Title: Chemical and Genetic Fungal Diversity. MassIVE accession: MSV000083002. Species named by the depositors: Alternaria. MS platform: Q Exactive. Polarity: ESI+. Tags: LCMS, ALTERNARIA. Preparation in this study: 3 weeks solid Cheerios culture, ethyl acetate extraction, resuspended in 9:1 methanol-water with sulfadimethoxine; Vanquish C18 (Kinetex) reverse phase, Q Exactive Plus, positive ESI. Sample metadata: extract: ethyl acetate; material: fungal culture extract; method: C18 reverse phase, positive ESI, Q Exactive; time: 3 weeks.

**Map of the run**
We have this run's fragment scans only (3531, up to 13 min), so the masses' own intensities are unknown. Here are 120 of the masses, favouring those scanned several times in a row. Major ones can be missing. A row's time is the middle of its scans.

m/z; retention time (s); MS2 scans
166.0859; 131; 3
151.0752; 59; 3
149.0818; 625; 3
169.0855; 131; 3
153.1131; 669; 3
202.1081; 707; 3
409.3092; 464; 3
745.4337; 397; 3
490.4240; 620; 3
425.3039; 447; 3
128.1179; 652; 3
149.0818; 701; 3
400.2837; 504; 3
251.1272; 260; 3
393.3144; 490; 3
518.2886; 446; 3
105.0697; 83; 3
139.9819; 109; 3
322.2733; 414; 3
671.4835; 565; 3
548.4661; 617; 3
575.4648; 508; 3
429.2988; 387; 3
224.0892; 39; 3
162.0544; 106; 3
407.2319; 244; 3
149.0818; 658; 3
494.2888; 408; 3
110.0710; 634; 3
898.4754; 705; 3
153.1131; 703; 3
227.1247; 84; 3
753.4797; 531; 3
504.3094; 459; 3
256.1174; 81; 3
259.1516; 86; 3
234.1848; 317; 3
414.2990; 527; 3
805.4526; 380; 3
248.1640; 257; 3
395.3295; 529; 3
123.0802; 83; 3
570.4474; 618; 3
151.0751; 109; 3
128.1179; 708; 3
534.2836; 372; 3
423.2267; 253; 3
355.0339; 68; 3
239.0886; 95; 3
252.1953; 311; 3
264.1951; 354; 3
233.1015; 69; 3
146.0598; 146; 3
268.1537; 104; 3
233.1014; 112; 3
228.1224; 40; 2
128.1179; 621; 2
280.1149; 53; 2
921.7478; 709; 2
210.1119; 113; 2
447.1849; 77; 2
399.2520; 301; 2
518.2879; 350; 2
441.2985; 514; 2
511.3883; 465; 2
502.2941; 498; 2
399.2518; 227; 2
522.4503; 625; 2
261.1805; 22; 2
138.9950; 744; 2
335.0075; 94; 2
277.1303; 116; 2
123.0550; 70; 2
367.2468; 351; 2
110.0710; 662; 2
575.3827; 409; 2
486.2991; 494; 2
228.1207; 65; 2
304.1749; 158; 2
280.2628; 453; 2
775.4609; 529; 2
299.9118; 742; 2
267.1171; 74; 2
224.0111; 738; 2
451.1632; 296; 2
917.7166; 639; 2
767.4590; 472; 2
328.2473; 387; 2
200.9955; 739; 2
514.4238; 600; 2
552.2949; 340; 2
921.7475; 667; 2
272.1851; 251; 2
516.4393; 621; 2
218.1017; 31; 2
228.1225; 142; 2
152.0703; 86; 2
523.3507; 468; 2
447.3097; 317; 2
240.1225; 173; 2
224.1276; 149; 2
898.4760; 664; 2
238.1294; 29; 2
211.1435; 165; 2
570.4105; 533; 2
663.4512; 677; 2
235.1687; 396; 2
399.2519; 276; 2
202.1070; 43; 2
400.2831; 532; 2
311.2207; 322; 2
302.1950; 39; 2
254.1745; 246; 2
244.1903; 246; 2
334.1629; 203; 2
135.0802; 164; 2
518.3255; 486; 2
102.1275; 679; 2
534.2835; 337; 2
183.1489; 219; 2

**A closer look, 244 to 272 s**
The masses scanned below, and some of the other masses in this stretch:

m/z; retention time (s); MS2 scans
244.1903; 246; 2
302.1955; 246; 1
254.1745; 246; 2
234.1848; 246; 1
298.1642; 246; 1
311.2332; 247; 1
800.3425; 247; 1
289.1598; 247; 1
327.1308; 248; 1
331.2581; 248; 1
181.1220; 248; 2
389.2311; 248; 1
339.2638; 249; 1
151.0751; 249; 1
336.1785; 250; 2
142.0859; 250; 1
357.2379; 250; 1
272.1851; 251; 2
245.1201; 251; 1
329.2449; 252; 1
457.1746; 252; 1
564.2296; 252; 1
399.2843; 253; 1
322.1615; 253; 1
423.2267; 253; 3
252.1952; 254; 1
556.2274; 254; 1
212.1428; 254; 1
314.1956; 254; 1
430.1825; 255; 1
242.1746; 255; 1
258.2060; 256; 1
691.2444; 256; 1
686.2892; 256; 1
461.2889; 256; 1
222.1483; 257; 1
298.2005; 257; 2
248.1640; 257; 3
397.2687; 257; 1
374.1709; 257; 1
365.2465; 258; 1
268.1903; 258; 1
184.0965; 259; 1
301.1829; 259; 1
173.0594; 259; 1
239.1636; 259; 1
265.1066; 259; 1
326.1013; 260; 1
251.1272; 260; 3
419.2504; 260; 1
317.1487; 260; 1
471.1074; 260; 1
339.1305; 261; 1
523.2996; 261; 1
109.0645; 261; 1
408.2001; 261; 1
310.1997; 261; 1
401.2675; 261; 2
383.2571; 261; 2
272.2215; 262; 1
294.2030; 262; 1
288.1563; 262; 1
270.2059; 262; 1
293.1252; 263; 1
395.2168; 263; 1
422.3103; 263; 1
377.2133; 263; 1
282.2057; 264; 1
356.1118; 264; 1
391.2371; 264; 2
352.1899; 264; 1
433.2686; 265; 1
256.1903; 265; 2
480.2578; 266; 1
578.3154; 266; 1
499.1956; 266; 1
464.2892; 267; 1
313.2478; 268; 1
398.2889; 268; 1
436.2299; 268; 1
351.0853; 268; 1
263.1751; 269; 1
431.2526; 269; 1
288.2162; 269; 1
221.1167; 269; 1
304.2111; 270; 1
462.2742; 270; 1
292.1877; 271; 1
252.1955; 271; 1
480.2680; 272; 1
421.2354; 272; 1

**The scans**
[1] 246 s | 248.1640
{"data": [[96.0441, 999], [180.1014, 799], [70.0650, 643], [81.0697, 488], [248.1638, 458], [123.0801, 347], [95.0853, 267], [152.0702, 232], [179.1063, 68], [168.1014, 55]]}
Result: The ion is C15H22NO2+.
Peaks:
  70.0650: C4H8N+ (C11H14O2 lost)
  81.0697: C6H9+ (C9H13NO2 lost)
  95.0853: C7H11+ (C8H11NO2 lost)
  96.0441: C5H6NO+ (C10H16O lost)
  123.0801: C8H11O+ (C7H11NO lost)
  152.0702: C8H10NO2+ (C7H12 lost)
  168.1014: C9H14NO2+ (C6H8 lost)
  179.1063: C11H15O2+ (C4H7N lost)
  180.1014: C10H14NO2+ (C5H8 lost)
  248.1638: precursor

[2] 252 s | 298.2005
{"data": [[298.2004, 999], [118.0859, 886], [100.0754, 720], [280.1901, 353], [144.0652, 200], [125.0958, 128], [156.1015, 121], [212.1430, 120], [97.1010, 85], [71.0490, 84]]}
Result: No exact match. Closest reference: 1-[2-(hydroxymethyl)pyrrolidin-1-yl]-2-methyldec-8-ene-1,3-dione, CC=CCCCCC(=O)C(C)C(=O)N1CCCC1CO ([M+H]+ 282.2064), shifted by +15.9949 (+O). 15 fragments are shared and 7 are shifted. Ion C16H28NO4+, neutral C16H27NO4. Probably an extra oxygen (hydroxylated or oxidized form); the site is not known. The scaffold is a hypothesis.
Peaks:
  71.0490: C4H7O+
  97.1010: C7H13+
  100.0754: C5H10NO+ (C11H18O3 lost)
  118.0859: C5H12NO2+ (C11H16O2 lost)
  125.0958: C8H13O+ (C8H15NO3 lost)
  144.0652: C6H10NO3+ (C10H18O lost)
  156.1015: C8H14NO2+ (C8H14O2 lost)
  280.1901: C16H26NO3+ (H2O lost)
  298.2004: precursor

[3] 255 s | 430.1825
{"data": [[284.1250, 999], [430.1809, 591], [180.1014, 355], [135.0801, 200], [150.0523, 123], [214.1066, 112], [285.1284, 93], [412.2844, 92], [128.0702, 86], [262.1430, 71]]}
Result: C21H29NNaO7+; most likely C21H29NO7 as [M+Na]+. No structure assigned.
Peaks:
  128.0702: C6H10NO2+
  135.0801: C9H11O+
  150.0523: C6H9NNaO2+
  180.1014: C10H14NO2+
  214.1066: C10H16NO4+
  262.1430: C15H20NO3+ (C6H9NaO4 lost)
  284.1250: C15H19NNaO3+ (C6H10O4 lost)
  430.1809: precursor

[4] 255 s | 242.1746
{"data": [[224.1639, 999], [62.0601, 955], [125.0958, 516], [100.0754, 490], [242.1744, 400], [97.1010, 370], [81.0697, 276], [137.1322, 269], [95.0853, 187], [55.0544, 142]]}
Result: C13H24NO3+; most likely C13H23NO3 as [M+H]+. No structure assigned.
Peaks:
  55.0544: C4H7+ (C9H17NO3 lost)
  62.0601: C2H8NO+ (C11H16O2 lost)
  81.0697: C6H9+ (C7H15NO3 lost)
  95.0853: C7H11+ (C6H13NO3 lost)
  97.1010: C7H13+ (C6H11NO3 lost)
  100.0754: C5H10NO+ (C8H14O2 lost)
  125.0958: C8H13O+ (C5H11NO2 lost)
  137.1322: C10H17+ (C3H7NO3 lost)
  224.1639: C13H22NO2+ (H2O lost)
  242.1744: precursor
Structure candidates for C13H23NO3 [M+H]+, most likely first:
  Asenjonamide A, CCCCC=C(C)C(=O)C(C)C(=O)NCCO, p=0.22
  other, p=0.78

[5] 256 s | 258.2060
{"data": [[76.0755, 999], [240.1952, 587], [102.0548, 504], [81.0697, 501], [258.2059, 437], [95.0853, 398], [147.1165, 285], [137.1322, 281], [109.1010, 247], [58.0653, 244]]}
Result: C14H28NO3+; most likely C14H27NO3 as [M+H]+. No structure assigned.
Peaks:
  58.0653: C3H8N+
  76.0755: C3H10NO+ (C11H18O2 lost)
  81.0697: C6H9+ (C8H19NO3 lost)
  95.0853: C7H11+ (C7H17NO3 lost)
  102.0548: C4H8NO2+ (C10H20O lost)
  109.1010: C8H13+ (C6H15NO3 lost)
  137.1322: C10H17+ (C4H11NO3 lost)
  147.1165: C11H15+
  240.1952: C14H26NO2+ (H2O lost)
  258.2059: precursor

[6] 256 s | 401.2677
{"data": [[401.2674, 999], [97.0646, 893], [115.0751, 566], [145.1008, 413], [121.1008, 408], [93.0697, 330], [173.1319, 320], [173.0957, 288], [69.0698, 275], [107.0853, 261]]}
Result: C25H37O4+; most likely C25H36O4 as [M+H]+. No structure assigned.
Peaks:
  69.0698: C5H9+
  93.0697: C7H9+
  97.0646: C6H9O+
  107.0853: C8H11+
  115.0751: C6H11O2+
  121.1008: C9H13+
  145.1008: C11H13+
  173.0957: C12H13O+
  173.1319: C13H17+
  401.2674: precursor
Structure candidates for C25H36O4 [M+H]+, most likely first:
  Neocyclocitrinol C, CC(=CC(O)C(C)O)C1CCC2C3=CC(=O)C4CC(=CCC(O)C4)C3CCC12C, p=0.11
  Cyclocitrinol, CC(O)C=CC(C)(O)C1CCC2C3=CC(=O)C4CC(=CCC(O)C4)C3CCC21C, p=0.11
  Isocyclocitrinol B, CC=CC(O)C(C)(O)C1CCC2C3=CC(=O)C4CC(=CCC(O)C4)C3CCC21C, p=0.07
  other, p=0.71

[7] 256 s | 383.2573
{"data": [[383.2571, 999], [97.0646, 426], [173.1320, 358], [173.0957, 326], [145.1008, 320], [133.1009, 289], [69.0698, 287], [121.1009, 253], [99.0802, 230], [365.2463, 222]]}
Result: The ion is C25H35O3+.
Peaks:
  69.0698: C5H9+
  97.0646: C6H9O+
  99.0802: C6H11O+
  121.1009: C9H13+
  133.1009: C10H13+
  145.1008: C11H13+
  173.0957: C12H13O+
  173.1320: C13H17+
  365.2463: C25H33O2+ (H2O lost)
  383.2571: precursor

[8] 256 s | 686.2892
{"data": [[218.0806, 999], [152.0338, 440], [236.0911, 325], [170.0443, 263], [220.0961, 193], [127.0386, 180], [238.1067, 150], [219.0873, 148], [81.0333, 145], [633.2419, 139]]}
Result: Fragments with one fitting formula: 170.0443 C7H8NO4+, 127.0386 C6H7O3+, 81.0333 C5H5O+. Candidate ion formulas, none certain: C34H44N3O12+ 0.17.

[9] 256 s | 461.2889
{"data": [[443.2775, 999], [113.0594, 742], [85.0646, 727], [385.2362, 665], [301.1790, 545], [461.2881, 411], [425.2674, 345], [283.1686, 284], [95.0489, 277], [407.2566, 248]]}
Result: The ion is C27H41O6+.
Peaks:
  85.0646: C5H9O+
  95.0489: C6H7O+
  113.0594: C6H9O2+
  283.1686: C19H23O2+ (C8H18O4 lost)
  301.1790: C19H25O3+ (C8H16O3 lost)
  385.2362: C24H33O4+ (C3H8O2 lost)
  407.2566: C27H35O3+ (3 H2O lost)
  425.2674: C27H37O4+ (2 H2O lost)
  443.2775: C27H39O5+ (H2O lost)
  461.2881: precursor

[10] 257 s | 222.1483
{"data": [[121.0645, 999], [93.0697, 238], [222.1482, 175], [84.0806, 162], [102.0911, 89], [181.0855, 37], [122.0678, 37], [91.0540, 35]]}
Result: The ion is C13H20NO2+.
Peaks:
  84.0806: C5H10N+ (C8H10O2 lost)
  93.0697: C7H9+ (C6H11NO2 lost)
  102.0911: C5H12NO+ (C8H8O lost)
  121.0645: C8H9O+ (C5H11NO lost)
  222.1482: precursor

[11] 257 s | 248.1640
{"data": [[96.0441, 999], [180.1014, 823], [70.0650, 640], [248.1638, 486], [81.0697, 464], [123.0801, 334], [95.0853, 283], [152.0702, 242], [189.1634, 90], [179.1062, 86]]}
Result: The ion is C15H22NO2+.
Peaks:
  70.0650: C4H8N+ (C11H14O2 lost)
  81.0697: C6H9+ (C9H13NO2 lost)
  95.0853: C7H11+ (C8H11NO2 lost)
  96.0441: C5H6NO+ (C10H16O lost)
  123.0801: C8H11O+ (C7H11NO lost)
  152.0702: C8H10NO2+ (C7H12 lost)
  179.1062: C11H15O2+ (C4H7N lost)
  180.1014: C10H14NO2+ (C5H8 lost)
  189.1634: C14H21+ (CHNO2 lost)
  248.1638: precursor

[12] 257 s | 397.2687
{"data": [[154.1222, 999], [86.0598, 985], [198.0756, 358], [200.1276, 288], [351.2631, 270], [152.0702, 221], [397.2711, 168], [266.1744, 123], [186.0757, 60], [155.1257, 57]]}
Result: Ion formula probably C21H37N2O5+.
Peaks:
  86.0598: C4H8NO+
  152.0702: C8H10NO2+
  154.1222: C9H16NO+
  186.0757: C8H12NO4+
  198.0756: C9H12NO4+ (C12H25NO lost)
  200.1276: C10H18NO3+ (C11H19NO2 lost)
  266.1744: C15H24NO3+ (C6H13NO2 lost)
  351.2631: C20H35N2O3+ (CH2O2 lost)
  397.2711: precursor

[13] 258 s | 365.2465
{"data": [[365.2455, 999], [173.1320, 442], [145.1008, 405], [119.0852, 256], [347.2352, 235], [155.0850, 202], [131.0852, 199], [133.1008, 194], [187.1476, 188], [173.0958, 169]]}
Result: Appears at about the same time as scan 6, and the two masses fit one molecule, C25H36O4, as [M+H]+ there and [M+H-2H2O]+ here. That would make the ion C25H33O2+.
Peaks:
  119.0852: C9H11+
  131.0852: C10H11+
  133.1008: C10H13+
  145.1008: C11H13+
  155.0850: C12H11+
  173.0958: C12H13O+ (C13H20O lost)
  173.1320: C13H17+ (C12H16O2 lost)
  187.1476: C14H19+ (C11H14O2 lost)
  347.2352: C25H31O+ (H2O lost)
  365.2455: precursor

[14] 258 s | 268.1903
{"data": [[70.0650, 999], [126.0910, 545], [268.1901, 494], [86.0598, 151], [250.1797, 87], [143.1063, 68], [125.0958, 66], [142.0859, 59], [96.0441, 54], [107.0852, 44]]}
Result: The ion is C15H26NO3+.
Peaks:
  70.0650: C4H8N+ (C11H18O3 lost)
  86.0598: C4H8NO+ (C11H18O2 lost)
  96.0441: C5H6NO+ (C10H20O2 lost)
  107.0852: C8H11+ (C7H15NO3 lost)
  125.0958: C8H13O+ (C7H13NO2 lost)
  126.0910: C7H12NO+ (C8H14O2 lost)
  142.0859: C7H12NO2+ (C8H14O lost)
  143.1063: C8H15O2+ (C7H11NO lost)
  250.1797: C15H24NO2+ (H2O lost)
  268.1901: precursor
Structure candidates for C15H25NO3 [M+H]+, most likely first:
  1-(2-hydroxypyrrolidin-1-yl)-2-methyldec-8-ene-1,3-dione, CC=CCCCCC(=O)C(C)C(=O)N1CCCC1O, p=0.07
  CC=CC(O)CCCC1OC2CCCN2C(=O)C1C, p=0.04
  other, p=0.89

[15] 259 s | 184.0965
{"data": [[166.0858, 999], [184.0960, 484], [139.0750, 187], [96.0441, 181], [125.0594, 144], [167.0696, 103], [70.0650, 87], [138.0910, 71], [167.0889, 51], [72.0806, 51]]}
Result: C9H14NO3+; most likely C9H13NO3 as [M+H]+. No structure assigned.
Peaks:
  70.0650: C4H8N+ (C5H6O3 lost)
  72.0806: C4H10N+ (C5H4O3 lost)
  96.0441: C5H6NO+ (C4H8O2 lost)
  125.0594: C7H9O2+ (C2H5NO lost)
  138.0910: C8H12NO+ (CH2O2 lost)
  139.0750: C8H11O2+ (CH3NO lost)
  166.0858: C9H12NO2+ (H2O lost)
  167.0696: C9H11O3+ (NH3 lost)
  184.0960: precursor
Structure candidates for C9H13NO3 [M+H]+, most likely first:
  3-Aipta, CC(=O)C1=C(O)C(C(C)C)NC1=O, p=0.16
  other, p=0.84

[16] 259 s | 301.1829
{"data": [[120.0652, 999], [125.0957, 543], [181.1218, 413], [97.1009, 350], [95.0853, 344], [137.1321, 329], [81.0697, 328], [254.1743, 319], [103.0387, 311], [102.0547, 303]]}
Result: Fragments with one fitting formula: 137.1321 C10H17+, 125.0957 C8H13O+, 120.0652 C4H10NO3+, 103.0387 C4H7O3+, 102.0547 C4H8NO2+, 97.1009 C7H13+, 95.0853 C7H11+, 81.0697 C6H9+.

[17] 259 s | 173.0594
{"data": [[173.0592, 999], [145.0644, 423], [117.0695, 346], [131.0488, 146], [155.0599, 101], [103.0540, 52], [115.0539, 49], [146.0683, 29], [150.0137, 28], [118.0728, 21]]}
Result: The ion is C11H9O2+.
Peaks:
  103.0540: C8H7+ (C3H2O2 lost)
  115.0539: C9H7+ (C2H2O2 lost)
  117.0695: C9H9+ (C2O2 lost)
  131.0488: C9H7O+ (C2H2O lost)
  145.0644: C10H9O+ (CO lost)
  173.0592: precursor

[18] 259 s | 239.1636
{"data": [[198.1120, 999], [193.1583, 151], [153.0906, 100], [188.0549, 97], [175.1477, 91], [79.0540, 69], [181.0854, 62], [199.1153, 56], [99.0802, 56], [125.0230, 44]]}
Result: Ion formula probably C14H23O3+. Much of the strong signal is not assigned to this ion.

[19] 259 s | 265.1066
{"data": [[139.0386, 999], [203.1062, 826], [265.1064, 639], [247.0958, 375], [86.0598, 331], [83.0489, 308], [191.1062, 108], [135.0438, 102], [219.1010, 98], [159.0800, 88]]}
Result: C14H17O5+; most likely C14H16O5 as [M+H]+. No structure assigned.
Peaks:
  83.0489: C5H7O+ (C9H10O4 lost)
  135.0438: C8H7O2+ (C6H10O3 lost)
  139.0386: C7H7O3+ (C7H10O2 lost)
  159.0800: C11H11O+ (C3H6O4 lost)
  191.1062: C12H15O2+ (C2H2O3 lost)
  203.1062: C13H15O2+ (CH2O3 lost)
  219.1010: C13H15O3+ (CH2O2 lost)
  247.0958: C14H15O4+ (H2O lost)
  265.1064: precursor
Structure candidates for C14H16O5 [M+H]+, most likely first:
  Infectopyrone, COc1cc(C(C)=CC(C)=CC(=O)O)oc(=O)c1C, p=0.24
  COc1cc(C(C)C2OC(=O)C=C2C)oc(=O)c1C, p=0.09
  other, p=0.67

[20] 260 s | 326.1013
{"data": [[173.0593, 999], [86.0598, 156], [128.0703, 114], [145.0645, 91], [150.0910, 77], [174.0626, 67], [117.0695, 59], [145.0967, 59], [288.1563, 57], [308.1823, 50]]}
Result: Tentatively Avenanthramide O, O=C(C=CC=Cc1ccc(O)cc1)Nc1ccc(O)cc1C(=O)O (C18H15NO5, [M+H]+).
Peaks:
  86.0598: C4H8NO+
  117.0695: C9H9+
  128.0703: C6H10NO2+ (C12H6O3 lost)
  145.0645: C10H9O+ (C8H7NO4 lost)
  173.0593: C11H9O2+ (C7H7NO3 lost)
Structure candidates for C18H15NO5 [M+H]+, most likely first:
  Avenanthramide O, O=C(C=CC=Cc1ccc(O)cc1)Nc1ccc(O)cc1C(=O)O, p=0.61
  other, p=0.39

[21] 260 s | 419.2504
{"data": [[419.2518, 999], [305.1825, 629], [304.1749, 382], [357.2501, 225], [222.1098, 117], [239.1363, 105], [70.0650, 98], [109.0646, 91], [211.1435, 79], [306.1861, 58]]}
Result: C21H36N2NaO5+; most likely C21H36N2O5 as [M+Na]+. No structure assigned.
Peaks:
  70.0650: C4H8N+
  109.0646: C7H9O+
  211.1435: C11H19N2O2+
  222.1098: C10H17NNaO3+ (C11H19NO2 lost)
  239.1363: C10H20N2NaO3+ (C11H16O2 lost)
  304.1749: C15H25N2NaO3+•
  305.1825: C15H26N2NaO3+ (C6H10O2 lost)
  357.2501: C20H34N2NaO2+ (CH2O3 lost)
  419.2518: precursor

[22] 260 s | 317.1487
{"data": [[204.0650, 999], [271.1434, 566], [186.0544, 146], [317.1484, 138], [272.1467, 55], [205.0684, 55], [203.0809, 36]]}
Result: C17H21N2O4+; most likely C17H20N2O4 as [M+H]+. No structure assigned. Class: Carboxylic acids and derivatives.
Peaks:
  186.0544: C11H8NO2+ (C6H13NO2 lost)
  204.0650: C11H10NO3+ (C6H11NO lost)
  271.1434: C16H19N2O2+ (CH2O2 lost)
  317.1484: precursor

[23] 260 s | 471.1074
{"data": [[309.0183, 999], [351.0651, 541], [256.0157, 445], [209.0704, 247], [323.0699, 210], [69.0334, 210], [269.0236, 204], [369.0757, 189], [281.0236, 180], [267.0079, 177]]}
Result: Reads as metal adduct ion.

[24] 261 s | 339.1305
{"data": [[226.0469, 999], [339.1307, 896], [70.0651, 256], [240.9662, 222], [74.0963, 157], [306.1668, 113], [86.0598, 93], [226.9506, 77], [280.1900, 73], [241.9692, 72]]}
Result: Elutes with scan 22, and the two masses fit one molecule, C17H20N2O4, as [M+H]+ there and [M+Na]+ here. So this ion is probably C17H20N2NaO4+.
Peaks:
  70.0651: C4H8N+
  74.0963: C4H12N+
  86.0598: C4H8NO+
  226.0469: C11H9NNaO3+ (C6H11NO lost)
  339.1307: precursor

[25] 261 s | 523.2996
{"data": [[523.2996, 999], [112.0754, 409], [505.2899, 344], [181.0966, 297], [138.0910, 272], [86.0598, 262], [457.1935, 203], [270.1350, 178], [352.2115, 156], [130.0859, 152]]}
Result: Neutral losses: H2O to 505.2899. Fragments with one fitting formula: 138.0910 C8H12NO+, 130.0859 C6H12NO2+, 112.0754 C6H10NO+, 86.0598 C4H8NO+.

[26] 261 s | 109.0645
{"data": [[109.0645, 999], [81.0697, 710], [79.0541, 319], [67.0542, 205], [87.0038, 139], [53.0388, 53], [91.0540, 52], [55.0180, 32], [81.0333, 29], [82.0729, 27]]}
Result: The ion is C7H9O+.
Peaks:
  53.0388: C4H5+ (C3H4O lost)
  55.0180: C3H3O+ (C4H6 lost)
  67.0542: C5H7+ (C2H2O lost)
  79.0541: C6H7+ (CH2O lost)
  81.0333: C5H5O+ (C2H4 lost)
  81.0697: C6H9+ (CO lost)
  91.0540: C7H7+ (H2O lost)
  109.0645: precursor

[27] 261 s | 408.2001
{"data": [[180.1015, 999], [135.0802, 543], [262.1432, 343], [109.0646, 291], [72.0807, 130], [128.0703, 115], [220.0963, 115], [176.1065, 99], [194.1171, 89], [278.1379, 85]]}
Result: Neutral losses: C6H10O4 to 262.1432. Candidate ion formulas, none certain: C21H30NO7+ 0.63. Under C21H30NO7+: assigned product ions: 278.1379 C15H20NO4+, 262.1432 C15H20NO3+, 220.0963 C12H14NO3+, 194.1171 C11H16NO2+, 180.1015 C10H14NO2+, 176.1065 C11H14NO+, 135.0802 C9H11O+, 109.0646 C7H9O+.

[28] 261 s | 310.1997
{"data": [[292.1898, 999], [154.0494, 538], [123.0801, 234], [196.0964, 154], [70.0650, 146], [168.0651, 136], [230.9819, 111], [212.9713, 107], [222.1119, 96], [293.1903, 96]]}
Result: The ion is C17H28NO4+.
Peaks:
  70.0650: C4H8N+
  123.0801: C8H11O+ (C9H17NO3 lost)
  154.0494: C7H8NO3+ (C10H20O lost)
  168.0651: C8H10NO3+ (C9H18O lost)
  196.0964: C10H14NO3+ (C7H14O lost)
  222.1119: C12H16NO3+ (C5H12O lost)
  292.1898: C17H26NO3+ (H2O lost)

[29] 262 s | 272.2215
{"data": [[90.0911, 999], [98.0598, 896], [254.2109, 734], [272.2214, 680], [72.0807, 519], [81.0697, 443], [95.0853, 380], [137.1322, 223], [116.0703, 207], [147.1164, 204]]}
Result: C15H30NO3+; most likely C15H29NO3 as [M+H]+. No structure assigned.
Peaks:
  72.0807: C4H10N+
  81.0697: C6H9+ (C9H21NO3 lost)
  90.0911: C4H12NO+ (C11H18O2 lost)
  95.0853: C7H11+ (C8H19NO3 lost)
  98.0598: C5H8NO+ (C10H22O2 lost)
  116.0703: C5H10NO2+ (C10H20O lost)
  137.1322: C10H17+ (C5H13NO3 lost)
  147.1164: C11H15+
  254.2109: C15H28NO2+ (H2O lost)
  272.2214: precursor

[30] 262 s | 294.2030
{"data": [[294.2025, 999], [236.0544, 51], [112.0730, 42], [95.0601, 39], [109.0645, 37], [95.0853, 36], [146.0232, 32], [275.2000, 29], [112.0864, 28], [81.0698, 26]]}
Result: Comes out with scan 29, and together they fit one molecule, C15H29NO3, as [M+H]+ there and [M+Na]+ here. So this ion is probably C15H29NNaO3+.
Peaks:
  81.0698: C6H9+
  95.0853: C7H11+ (C8H18NNaO3 lost)
  109.0645: C7H9O+
  112.0730: C4H11NNaO+ (C11H18O2 lost)
  294.2025: precursor

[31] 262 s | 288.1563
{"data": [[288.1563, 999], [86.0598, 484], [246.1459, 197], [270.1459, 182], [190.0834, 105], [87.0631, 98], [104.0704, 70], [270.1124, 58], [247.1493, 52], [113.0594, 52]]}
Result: C15H23NNaO3+; most likely C15H23NO3 as [M+Na]+. No structure assigned.
Peaks:
  86.0598: C4H8NO+
  104.0704: C4H10NO2+ (C11H13NaO lost)
  113.0594: C6H9O2+ (C9H14NNaO lost)
  190.0834: C9H13NNaO2+ (C6H10O lost)
  246.1459: C13H21NNaO2+ (C2H2O lost)
  270.1459: C15H21NNaO2+ (H2O lost)
  288.1563: precursor

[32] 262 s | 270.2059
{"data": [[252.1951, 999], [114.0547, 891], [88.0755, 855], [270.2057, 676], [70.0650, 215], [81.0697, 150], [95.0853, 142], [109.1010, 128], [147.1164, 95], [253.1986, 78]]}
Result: C15H28NO3+; most likely C15H27NO3 as [M+H]+. No structure assigned.
Peaks:
  70.0650: C4H8N+
  81.0697: C6H9+ (C9H19NO3 lost)
  88.0755: C4H10NO+ (C11H18O2 lost)
  95.0853: C7H11+ (C8H17NO3 lost)
  109.1010: C8H13+ (C7H15NO3 lost)
  114.0547: C5H8NO2+ (C10H20O lost)
  147.1164: C11H15+
  252.1951: C15H26NO2+ (H2O lost)
  270.2057: precursor

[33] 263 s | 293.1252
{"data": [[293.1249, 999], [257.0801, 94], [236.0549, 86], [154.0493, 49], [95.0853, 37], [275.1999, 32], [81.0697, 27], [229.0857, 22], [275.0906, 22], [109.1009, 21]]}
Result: Ion formula probably C16H18N2NaO2+. Another ion of the same compound would help confirm this.
Peaks:
  81.0697: C6H9+
  95.0853: C7H11+ (C9H7N2NaO2 lost)
  109.1009: C8H13+ (C8H5N2NaO2 lost)
  154.0493: C8H7N2Na+•
  236.0549: C12H9N2NaO2+•
  293.1249: precursor

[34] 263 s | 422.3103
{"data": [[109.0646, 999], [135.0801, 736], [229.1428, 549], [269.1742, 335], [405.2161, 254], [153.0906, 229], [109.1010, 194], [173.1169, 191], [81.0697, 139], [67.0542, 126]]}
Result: Tentatively the lipid MG 18:1;O3 (C21H40O7, [M+NH4]+). A better scan would help confirm this.
Peaks:
  67.0542: C5H7+
  81.0697: C6H9+
  109.0646: C7H9O+
  109.1010: C8H13+
  135.0801: C9H11O+
  153.0906: C9H13O2+
  173.1169: C9H17O3+
  229.1428: C12H21O4+

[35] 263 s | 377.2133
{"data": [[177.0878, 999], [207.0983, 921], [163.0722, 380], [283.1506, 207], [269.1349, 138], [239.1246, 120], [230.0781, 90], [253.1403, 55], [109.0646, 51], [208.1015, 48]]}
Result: C14H28N6O6, [M+H]+, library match (level 2). SMILES COCN(CO)c1nc(N(COC)COC)nc(N(COC)COC)n1.
Peaks:
  109.0646: C7H9O+
  163.0722: C6H7N6+
  177.0878: C7H9N6+
  207.0983: C8H11N6O+
  283.1506: C11H19N6O3+

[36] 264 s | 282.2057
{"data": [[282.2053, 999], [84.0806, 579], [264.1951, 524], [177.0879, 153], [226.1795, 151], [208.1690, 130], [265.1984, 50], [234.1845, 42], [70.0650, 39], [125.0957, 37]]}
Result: [M+H]+ of C16H27NO3; probably CC=CCCCCC(=O)C(C)C(=O)N1CCCC1CO or a near isomer.
Peaks:
  70.0650: C4H8N+
  84.0806: C5H10N+ (C11H18O3 lost)
  125.0957: C8H13O+ (C8H15NO2 lost)
  208.1690: C13H22NO+ (C3H6O2 lost)
  226.1795: C13H24NO2+ (C3H4O lost)
  234.1845: C15H24NO+ (CH4O2 lost)
  264.1951: C16H26NO2+ (H2O lost)
  282.2053: precursor
Structure candidates for C16H27NO3 [M+H]+, most likely first:
  CC=CCCCCC(=O)C(C)C(=O)N1CCCC1CO, p=0.41
  Penibruguieramine A, CC=CCCCCC1(O)C(C)C(=O)N2CCCC21CO, p=0.22
  other, p=0.37

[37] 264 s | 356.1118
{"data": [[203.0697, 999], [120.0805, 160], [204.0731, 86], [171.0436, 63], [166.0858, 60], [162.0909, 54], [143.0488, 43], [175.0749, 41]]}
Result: C19H18NO6+; most likely C19H17NO6 as [M+H]+. No structure assigned.
Peaks:
  120.0805: C8H10N+
  143.0488: C10H7O+
  162.0909: C10H12NO+ (C9H6O5 lost)
  166.0858: C9H12NO2+ (C10H6O4 lost)
  171.0436: C11H7O2+ (C8H11NO4 lost)
  175.0749: C11H11O2+ (C8H7NO4 lost)
  203.0697: C12H11O3+ (C7H7NO3 lost)

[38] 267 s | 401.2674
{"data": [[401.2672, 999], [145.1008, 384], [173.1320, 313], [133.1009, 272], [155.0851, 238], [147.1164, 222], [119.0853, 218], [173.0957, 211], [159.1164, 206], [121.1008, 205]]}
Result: C25H37O4+; most likely C25H36O4 as [M+H]+. No structure assigned.
Peaks:
  119.0853: C9H11+
  121.1008: C9H13+
  133.1009: C10H13+
  145.1008: C11H13+
  147.1164: C11H15+
  155.0851: C12H11+
  159.1164: C12H15+
  173.0957: C12H13O+
  173.1320: C13H17+
  401.2672: precursor
Structure candidates for C25H36O4 [M+H]+, most likely first:
  Neocyclocitrinol C, CC(=CC(O)C(C)O)C1CCC2C3=CC(=O)C4CC(=CCC(O)C4)C3CCC12C, p=0.33
  Cyclocitrinol, CC(O)C=CC(C)(O)C1CCC2C3=CC(=O)C4CC(=CCC(O)C4)C3CCC21C, p=0.11
  Isocyclocitrinol B, CC=CC(O)C(C)(O)C1CCC2C3=CC(=O)C4CC(=CCC(O)C4)C3CCC21C, p=0.10
  other, p=0.46

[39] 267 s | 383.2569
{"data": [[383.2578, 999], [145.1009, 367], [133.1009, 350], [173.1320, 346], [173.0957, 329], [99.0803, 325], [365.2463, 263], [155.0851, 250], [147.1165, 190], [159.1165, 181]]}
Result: The ion is C25H35O3+.
Peaks:
  99.0803: C6H11O+
  133.1009: C10H13+
  145.1009: C11H13+
  147.1165: C11H15+
  155.0851: C12H11+
  159.1165: C12H15+
  173.0957: C12H13O+
  173.1320: C13H17+
  365.2463: C25H33O2+ (H2O lost)
  383.2578: precursor

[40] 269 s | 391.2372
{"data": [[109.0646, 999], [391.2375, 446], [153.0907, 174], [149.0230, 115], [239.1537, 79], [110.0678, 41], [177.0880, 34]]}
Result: Ion formula probably C25H31N2O2+.
Peaks:
  109.0646: C7H9O+
  153.0907: C9H13O2+
  239.1537: C16H19N2+ (C9H12O2 lost)
  391.2375: precursor

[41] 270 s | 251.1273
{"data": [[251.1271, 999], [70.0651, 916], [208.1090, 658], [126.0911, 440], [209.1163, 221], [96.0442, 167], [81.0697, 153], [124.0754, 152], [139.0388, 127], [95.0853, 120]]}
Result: Neutral losses: C2H2O to 209.1163. Fragments with one fitting formula: 139.0388 C7H7O3+, 126.0911 C7H12NO+, 95.0853 C7H11+, 81.0697 C6H9+, 70.0651 C4H8N+.

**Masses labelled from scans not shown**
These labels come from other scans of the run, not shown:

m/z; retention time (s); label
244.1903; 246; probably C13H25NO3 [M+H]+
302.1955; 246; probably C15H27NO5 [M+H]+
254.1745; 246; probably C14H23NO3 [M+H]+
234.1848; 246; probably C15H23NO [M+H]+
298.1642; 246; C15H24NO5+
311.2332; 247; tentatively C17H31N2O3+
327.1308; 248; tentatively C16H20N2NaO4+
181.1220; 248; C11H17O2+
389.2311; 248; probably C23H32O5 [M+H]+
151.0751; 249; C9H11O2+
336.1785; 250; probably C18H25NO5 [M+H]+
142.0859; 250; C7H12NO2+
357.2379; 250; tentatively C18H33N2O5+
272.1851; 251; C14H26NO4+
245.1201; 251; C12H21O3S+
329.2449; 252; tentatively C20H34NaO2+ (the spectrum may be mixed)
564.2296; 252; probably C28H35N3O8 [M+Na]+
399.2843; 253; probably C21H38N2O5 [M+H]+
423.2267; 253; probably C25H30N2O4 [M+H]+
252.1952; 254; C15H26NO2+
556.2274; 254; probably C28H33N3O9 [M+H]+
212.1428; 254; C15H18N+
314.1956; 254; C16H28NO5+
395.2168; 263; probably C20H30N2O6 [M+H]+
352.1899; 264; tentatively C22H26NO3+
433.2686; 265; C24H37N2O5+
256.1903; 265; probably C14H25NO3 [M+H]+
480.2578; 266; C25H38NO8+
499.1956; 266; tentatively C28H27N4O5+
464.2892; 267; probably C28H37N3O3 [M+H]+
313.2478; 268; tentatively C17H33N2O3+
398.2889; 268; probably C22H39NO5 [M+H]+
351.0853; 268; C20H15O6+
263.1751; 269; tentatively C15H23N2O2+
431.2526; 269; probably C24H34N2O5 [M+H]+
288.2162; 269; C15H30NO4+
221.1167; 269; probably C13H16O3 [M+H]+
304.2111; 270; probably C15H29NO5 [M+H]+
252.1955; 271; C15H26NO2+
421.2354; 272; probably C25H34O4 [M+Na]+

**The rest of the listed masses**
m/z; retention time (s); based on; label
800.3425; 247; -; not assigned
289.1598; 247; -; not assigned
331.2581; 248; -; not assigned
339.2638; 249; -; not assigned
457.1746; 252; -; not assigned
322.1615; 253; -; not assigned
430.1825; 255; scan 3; probably C21H29NO7 [M+Na]+
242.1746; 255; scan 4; probably C13H23NO3 [M+H]+
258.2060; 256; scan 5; probably C14H27NO3 [M+H]+
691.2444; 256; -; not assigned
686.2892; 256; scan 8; not assigned
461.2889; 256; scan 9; C27H41O6+
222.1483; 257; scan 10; C13H20NO2+
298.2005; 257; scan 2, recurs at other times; probably C16H27NO4 [M+H]+ (perhaps background, or a peak's tail)
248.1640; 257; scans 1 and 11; C15H22NO2+
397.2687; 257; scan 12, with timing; probably [M+H]+ of the molecule that gives 419.2504 (C21H36N2O5)
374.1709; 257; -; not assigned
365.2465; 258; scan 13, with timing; probably [M+H-2H2O]+ of the molecule that gives 401.2675 (C25H36O4)
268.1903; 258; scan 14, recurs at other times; C15H26NO3+ (perhaps background, or a peak's tail)
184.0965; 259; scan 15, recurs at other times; probably C9H13NO3 [M+H]+ (perhaps background, or a peak's tail)
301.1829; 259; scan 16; not assigned
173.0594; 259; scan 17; C11H9O2+
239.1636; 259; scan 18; tentatively C14H23O3+ (the spectrum may be mixed)
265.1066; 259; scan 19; probably C14H16O5 [M+H]+
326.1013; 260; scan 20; tentatively Avenanthramide O, C18H15NO5 [M+H]+
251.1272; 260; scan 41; not assigned
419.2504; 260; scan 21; probably C21H36N2O5 [M+Na]+
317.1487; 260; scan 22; probably C17H20N2O4 [M+H]+
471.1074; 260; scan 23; probably a metal adduct ion
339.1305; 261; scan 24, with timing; probably [M+Na]+ of the molecule that gives 317.1487 (C17H20N2O4)
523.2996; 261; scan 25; not assigned
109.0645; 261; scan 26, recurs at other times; C7H9O+ (perhaps background, or a peak's tail)
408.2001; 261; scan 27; not assigned
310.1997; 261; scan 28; C17H28NO4+
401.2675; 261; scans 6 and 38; probably C25H36O4 [M+H]+
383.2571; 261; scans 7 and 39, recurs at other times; C25H35O3+ (perhaps background, or a peak's tail)
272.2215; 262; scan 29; probably C15H29NO3 [M+H]+
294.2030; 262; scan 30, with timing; probably [M+Na]+ of the molecule that gives 272.2215 (C15H29NO3)
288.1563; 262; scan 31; probably C15H23NO3 [M+Na]+
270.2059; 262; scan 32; probably C15H27NO3 [M+H]+
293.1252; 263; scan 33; tentatively C16H18N2NaO2+
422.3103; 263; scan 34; tentatively MG 18:1;O3, C21H40O7 [M+NH4]+
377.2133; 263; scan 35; putatively COCN(CO)c1nc(N(COC)COC)nc(N(COC)COC)n1, C14H28N6O6 [M+H]+, usually a lab contaminant
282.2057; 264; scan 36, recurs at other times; likely CC=CCCCCC(=O)C(C)C(=O)N1CCCC1CO or an isomer, C16H27NO3 [M+H]+ (perhaps background, or a peak's tail)
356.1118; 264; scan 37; probably C19H17NO6 [M+H]+
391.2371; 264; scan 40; tentatively C25H31N2O2+
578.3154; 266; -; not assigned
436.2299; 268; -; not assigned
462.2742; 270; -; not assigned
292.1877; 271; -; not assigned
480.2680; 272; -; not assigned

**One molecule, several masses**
- At 260 s, 2 masses probably come from one molecule, C21H36N2O5: 419.2504 [M+Na]+ and 397.2687 [M+H]+.
- At 260 s, 2 masses probably come from one molecule, C17H20N2O4: 317.1487 [M+H]+ and 339.1305 [M+Na]+.
- At 261 s, 2 masses probably come from one molecule, C25H36O4: 401.2675 [M+H]+ and 365.2465 [M+H-2H2O]+.
- At 262 s, 2 masses probably come from one molecule, C15H29NO3: 272.2215 [M+H]+ and 294.2030 [M+Na]+.